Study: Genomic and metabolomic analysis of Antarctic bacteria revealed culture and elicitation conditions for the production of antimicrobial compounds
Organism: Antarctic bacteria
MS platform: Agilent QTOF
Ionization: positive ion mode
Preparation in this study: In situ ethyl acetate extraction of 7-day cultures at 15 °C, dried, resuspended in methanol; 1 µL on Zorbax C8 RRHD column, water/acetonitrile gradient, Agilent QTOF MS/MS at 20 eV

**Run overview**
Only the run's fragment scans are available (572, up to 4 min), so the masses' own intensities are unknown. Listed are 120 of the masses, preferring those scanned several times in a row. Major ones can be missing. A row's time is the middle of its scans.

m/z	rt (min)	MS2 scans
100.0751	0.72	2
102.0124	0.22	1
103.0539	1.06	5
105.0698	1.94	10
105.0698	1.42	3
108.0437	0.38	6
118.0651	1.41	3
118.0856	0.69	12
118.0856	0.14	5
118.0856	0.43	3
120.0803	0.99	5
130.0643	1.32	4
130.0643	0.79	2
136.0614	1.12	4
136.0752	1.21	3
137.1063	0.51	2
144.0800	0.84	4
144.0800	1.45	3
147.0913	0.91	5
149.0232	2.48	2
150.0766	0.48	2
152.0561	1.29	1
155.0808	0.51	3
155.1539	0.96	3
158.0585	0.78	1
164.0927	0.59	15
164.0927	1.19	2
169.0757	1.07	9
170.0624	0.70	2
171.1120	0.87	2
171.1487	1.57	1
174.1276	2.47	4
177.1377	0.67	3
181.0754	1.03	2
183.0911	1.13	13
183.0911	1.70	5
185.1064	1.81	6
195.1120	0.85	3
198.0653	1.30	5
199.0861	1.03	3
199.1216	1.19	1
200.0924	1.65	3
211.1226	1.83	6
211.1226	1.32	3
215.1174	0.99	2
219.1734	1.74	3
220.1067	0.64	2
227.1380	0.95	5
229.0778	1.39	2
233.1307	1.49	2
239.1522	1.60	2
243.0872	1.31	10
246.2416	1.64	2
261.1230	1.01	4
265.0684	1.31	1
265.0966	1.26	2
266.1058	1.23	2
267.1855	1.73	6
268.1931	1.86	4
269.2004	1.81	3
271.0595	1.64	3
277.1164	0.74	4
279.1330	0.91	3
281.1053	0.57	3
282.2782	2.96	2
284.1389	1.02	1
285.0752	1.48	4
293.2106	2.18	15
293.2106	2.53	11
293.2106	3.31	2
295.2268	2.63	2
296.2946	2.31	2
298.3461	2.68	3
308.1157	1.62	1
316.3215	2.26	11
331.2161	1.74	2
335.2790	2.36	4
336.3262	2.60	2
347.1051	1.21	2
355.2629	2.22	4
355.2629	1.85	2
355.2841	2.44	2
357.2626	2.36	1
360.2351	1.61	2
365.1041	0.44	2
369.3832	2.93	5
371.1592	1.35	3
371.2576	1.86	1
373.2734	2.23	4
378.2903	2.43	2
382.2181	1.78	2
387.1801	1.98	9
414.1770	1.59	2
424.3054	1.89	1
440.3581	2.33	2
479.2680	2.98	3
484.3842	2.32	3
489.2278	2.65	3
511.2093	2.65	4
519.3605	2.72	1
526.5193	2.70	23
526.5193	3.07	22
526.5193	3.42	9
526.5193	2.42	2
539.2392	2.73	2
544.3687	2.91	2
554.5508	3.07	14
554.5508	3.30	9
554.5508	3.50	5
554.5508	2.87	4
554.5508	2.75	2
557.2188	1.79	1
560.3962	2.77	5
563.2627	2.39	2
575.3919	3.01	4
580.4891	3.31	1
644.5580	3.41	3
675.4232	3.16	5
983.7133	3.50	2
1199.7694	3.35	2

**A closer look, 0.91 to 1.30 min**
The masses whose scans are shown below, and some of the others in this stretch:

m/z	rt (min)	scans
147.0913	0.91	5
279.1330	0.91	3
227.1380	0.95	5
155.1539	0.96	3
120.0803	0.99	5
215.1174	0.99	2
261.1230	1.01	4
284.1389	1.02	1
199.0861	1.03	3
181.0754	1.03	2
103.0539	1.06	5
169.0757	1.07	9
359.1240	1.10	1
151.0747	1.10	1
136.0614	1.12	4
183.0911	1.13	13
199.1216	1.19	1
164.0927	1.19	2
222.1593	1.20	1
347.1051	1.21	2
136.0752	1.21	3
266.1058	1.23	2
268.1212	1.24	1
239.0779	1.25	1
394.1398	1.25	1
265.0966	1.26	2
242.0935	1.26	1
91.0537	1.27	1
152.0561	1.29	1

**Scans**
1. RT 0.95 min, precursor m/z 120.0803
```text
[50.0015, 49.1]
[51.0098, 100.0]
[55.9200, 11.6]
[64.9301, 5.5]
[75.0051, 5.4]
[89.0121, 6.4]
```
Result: Composition C8H10N+; not identified further. (p = 0.99).
Assigned peaks:
- 50.0015 = C3N+ loss of C5H10

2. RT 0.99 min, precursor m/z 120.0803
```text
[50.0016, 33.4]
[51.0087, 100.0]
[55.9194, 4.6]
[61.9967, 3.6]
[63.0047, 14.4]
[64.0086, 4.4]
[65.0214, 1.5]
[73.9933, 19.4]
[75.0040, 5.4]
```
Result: Composition C8H10N+; not identified further. (p = 0.99).
Assigned peaks:
- 50.0016 = C3N+ loss of C5H10

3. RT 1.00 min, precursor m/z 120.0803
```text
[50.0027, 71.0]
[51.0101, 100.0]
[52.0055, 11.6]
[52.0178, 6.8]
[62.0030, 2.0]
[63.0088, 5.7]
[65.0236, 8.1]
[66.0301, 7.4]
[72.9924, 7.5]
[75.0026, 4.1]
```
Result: Composition C8H10N+; not identified further. (p = 0.99).
Assigned peaks:
- 52.0178 = C3H2N+ loss of C5H8
- 50.0027 = C3N+ loss of C5H10

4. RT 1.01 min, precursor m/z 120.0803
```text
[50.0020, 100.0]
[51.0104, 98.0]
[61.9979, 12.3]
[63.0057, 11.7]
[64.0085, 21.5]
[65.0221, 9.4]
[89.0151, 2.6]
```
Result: Composition C8H10N+; not identified further. (p = 0.99).
Assigned peaks:
- 50.0020 = C3N+ loss of C5H10

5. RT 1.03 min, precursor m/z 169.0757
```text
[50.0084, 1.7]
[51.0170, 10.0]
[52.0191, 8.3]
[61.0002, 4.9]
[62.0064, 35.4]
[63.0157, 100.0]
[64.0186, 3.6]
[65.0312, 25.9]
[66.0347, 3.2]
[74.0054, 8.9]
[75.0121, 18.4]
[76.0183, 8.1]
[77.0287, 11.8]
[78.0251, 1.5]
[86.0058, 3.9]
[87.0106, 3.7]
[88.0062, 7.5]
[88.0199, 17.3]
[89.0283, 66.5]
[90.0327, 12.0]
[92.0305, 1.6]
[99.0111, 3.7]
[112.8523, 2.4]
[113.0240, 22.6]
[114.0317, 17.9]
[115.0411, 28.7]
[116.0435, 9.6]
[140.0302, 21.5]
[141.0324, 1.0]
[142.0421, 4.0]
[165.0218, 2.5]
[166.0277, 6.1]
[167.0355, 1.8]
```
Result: Composition C11H9N2+; not identified further. A better scan would help confirm this. Some main peaks are unassigned, so the spectrum may be mixed.

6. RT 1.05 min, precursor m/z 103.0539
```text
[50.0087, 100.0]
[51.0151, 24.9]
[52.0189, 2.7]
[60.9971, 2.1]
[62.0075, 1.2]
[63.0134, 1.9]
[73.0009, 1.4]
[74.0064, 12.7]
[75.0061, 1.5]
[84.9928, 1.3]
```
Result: Composition C8H7+; not identified further. This ion alone may not settle the call. Some main peaks are unassigned, so the spectrum may be mixed.

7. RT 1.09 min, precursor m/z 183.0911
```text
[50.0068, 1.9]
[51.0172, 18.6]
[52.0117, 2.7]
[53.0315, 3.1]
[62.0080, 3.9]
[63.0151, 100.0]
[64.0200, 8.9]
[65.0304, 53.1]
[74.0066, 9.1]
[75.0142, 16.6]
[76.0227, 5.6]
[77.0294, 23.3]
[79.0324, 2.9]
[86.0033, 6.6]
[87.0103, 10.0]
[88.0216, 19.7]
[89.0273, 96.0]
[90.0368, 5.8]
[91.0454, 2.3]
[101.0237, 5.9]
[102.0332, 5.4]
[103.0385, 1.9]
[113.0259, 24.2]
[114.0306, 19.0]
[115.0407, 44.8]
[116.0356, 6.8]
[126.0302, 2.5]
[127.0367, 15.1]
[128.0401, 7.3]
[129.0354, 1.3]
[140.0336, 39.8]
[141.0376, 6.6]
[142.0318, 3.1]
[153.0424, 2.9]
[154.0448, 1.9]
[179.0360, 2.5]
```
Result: Tentative composition C12H11N2+. A better scan would help confirm this. Some main peaks are unassigned, so the spectrum may be mixed.

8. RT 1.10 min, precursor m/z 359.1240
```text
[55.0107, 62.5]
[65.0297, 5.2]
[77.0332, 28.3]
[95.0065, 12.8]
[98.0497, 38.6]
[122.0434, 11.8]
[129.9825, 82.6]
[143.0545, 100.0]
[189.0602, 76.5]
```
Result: Composition C22H16N4Na+; not identified further. This ion alone may not settle the call. Some main peaks are unassigned, so the spectrum may be mixed.

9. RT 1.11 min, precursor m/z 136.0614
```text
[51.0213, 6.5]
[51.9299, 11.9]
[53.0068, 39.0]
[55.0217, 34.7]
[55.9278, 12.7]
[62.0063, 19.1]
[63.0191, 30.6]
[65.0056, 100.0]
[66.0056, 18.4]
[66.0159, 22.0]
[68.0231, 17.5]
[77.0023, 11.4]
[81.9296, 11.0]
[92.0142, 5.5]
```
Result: Tentative composition C5H6N5+. A better scan would help confirm this. Some main peaks are unassigned, so the spectrum may be mixed.

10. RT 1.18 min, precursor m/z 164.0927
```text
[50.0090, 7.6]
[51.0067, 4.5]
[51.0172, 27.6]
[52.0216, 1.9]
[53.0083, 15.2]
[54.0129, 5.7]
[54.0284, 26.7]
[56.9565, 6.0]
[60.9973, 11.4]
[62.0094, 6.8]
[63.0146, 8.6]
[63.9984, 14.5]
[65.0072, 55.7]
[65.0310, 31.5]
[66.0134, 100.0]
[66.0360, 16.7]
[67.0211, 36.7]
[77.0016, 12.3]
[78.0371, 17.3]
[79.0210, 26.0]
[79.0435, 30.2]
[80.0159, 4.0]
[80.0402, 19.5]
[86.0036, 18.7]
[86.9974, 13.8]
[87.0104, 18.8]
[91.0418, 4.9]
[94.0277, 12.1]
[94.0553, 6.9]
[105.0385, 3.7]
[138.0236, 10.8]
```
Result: Composition C7H10N5+; not identified further. A better scan would help confirm this. Some main peaks are unassigned, so the spectrum may be mixed.

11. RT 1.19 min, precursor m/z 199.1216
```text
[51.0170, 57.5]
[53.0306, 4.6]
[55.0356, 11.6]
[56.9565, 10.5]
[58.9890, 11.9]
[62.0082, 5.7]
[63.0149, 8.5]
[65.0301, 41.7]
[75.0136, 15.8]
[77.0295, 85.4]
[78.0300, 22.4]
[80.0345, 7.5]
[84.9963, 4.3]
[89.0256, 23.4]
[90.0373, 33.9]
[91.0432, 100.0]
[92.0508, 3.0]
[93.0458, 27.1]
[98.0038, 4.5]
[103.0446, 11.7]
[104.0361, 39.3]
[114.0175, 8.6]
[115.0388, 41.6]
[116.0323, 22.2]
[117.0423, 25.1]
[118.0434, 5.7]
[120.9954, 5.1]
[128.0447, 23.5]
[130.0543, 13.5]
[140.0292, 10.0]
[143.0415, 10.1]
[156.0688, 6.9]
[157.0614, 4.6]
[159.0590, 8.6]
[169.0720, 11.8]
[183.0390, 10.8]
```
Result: Composition C13H15N2+; not identified further. A better scan would help confirm this. Some main peaks are unassigned, so the spectrum may be mixed.

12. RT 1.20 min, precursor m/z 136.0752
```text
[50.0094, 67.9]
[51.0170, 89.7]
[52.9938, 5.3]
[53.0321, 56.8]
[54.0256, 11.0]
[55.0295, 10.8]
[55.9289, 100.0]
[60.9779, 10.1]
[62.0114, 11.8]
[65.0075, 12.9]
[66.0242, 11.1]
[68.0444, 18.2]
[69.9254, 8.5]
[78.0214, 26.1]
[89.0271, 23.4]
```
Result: Tentative composition C8H10NO+. A better scan would help confirm this. Some main peaks are unassigned, so the spectrum may be mixed.

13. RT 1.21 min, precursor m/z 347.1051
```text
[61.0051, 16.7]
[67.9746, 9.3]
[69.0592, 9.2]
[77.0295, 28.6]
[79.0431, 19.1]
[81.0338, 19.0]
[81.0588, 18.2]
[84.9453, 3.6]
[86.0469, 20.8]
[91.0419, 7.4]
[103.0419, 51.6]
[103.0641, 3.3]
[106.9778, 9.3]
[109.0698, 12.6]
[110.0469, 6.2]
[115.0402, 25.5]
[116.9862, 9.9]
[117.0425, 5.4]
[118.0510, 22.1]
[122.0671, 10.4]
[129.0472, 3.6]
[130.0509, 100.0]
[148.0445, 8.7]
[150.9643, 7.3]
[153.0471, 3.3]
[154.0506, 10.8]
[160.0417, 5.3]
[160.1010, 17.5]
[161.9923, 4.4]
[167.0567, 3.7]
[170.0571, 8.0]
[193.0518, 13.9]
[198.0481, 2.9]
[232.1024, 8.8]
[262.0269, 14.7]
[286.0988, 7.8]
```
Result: Ranked ion formulas (unconfirmed): C17H19N2O4S+ 0.42. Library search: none.

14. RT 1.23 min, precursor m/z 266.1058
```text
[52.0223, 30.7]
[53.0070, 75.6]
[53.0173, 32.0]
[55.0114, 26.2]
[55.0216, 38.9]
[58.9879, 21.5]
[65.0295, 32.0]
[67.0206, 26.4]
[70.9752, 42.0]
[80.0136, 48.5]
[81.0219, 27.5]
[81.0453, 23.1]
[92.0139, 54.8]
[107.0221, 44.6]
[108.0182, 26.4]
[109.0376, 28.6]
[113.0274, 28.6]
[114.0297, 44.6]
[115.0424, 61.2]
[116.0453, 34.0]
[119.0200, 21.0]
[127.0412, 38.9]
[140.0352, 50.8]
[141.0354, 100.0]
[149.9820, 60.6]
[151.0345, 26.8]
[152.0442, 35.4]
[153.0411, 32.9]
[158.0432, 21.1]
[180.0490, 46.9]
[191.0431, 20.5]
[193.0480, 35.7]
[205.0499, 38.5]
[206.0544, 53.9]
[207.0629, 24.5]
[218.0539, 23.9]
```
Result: Small ions: 81.0453 C4H5N2+, 80.0136 C4H2NO+. No formula scored well. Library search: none.

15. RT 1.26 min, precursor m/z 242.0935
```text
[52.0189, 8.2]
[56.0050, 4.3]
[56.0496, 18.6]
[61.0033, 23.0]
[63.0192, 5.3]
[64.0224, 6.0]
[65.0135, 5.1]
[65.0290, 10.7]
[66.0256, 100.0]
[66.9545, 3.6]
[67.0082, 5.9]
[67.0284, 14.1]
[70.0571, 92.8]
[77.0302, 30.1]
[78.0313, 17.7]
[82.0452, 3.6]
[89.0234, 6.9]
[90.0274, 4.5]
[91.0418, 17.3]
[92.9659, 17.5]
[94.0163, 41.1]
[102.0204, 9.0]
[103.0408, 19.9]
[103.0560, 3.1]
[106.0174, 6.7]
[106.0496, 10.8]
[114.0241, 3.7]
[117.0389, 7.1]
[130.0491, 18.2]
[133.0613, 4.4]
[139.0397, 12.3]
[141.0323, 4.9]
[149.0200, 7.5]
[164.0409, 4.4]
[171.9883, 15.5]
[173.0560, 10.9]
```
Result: Small ions: 56.0496 C3H6N+, 52.0189 C3H2N+. No formula scored well. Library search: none.

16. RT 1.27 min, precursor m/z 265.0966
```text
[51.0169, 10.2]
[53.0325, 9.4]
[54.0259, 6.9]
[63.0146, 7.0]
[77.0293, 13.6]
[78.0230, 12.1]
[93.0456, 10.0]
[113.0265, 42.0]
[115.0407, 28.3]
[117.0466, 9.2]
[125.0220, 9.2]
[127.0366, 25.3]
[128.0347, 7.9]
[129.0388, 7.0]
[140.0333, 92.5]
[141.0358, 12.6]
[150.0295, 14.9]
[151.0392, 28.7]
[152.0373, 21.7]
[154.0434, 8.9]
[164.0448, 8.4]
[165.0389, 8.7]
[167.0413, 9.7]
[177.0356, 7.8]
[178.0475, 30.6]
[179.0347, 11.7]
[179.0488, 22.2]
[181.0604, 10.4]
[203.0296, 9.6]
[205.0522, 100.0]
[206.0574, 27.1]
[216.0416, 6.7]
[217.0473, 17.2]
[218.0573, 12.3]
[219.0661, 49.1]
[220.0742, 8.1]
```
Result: C16H13N2O2+; most likely C16H12N2O2 as [M+H]+. No structure assigned. A better scan would help confirm this. (p = 0.89).
Assigned peaks:
- 220.0742 = C15H10NO+ loss of CH3NO
- 218.0573 = C15H8NO+ loss of CH5NO
- 179.0488 = C13H7O+ loss of C3H6N2O
- 93.0456 = C5H5N2+
Structure candidates for C16H12N2O2 [M+H]+, most likely first:
- 0.24 Perlolyrine, OCc1ccc(-c2nccc3c2[nH]c2ccccc23)o1
- 0.04 OCc1ccc(-c2nccc3[nH]c4ccccc4c23)o1
- 0.04 [2-(9H-pyrido[3,4-b]indol-1-yl)furan-3-yl]methanol, OCc1ccoc1-c1nccc2c1[nH]c1ccccc12
- 0.03 2-(1H-indolizino[8,7-b]indol-2-yl)acetic acid, O=C(O)CC1=Cn2ccc3c4ccccc4nc-3c2C1
- 0.65 none of these

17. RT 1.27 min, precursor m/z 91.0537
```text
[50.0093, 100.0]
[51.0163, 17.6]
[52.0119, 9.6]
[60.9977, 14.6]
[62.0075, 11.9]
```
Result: Tentative composition C7H7+. May be an in-source fragment. Some main peaks are unassigned, so the spectrum may be mixed.

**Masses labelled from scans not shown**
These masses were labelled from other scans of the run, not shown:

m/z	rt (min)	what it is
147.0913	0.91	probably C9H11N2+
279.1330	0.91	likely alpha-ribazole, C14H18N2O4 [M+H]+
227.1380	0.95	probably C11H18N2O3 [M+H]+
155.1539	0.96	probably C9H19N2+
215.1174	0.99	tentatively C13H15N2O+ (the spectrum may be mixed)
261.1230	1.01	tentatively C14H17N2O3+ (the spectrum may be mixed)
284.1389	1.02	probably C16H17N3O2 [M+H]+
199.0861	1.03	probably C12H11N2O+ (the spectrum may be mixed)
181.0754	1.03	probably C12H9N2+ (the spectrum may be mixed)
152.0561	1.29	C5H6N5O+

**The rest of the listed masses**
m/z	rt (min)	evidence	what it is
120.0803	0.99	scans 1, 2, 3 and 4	C8H10N+
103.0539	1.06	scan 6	probably C8H7+ (the spectrum may be mixed)
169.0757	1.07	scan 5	probably C11H9N2+ (the spectrum may be mixed)
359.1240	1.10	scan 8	probably C22H16N4Na+ (the spectrum may be mixed)
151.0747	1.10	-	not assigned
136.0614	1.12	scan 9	tentatively C5H6N5+ (the spectrum may be mixed)
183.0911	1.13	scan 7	tentatively C12H11N2+ (the spectrum may be mixed)
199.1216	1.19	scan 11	probably C13H15N2+ (the spectrum may be mixed)
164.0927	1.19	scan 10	probably C7H10N5+ (the spectrum may be mixed)
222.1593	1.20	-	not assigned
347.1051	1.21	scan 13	not assigned
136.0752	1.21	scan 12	tentatively C8H10NO+ (the spectrum may be mixed)
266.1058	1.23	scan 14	not assigned
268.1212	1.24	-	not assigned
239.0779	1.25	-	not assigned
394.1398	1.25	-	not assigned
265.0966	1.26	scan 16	probably C16H12N2O2 [M+H]+
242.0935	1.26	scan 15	not assigned
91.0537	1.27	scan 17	tentatively C7H7+ (the spectrum may be mixed)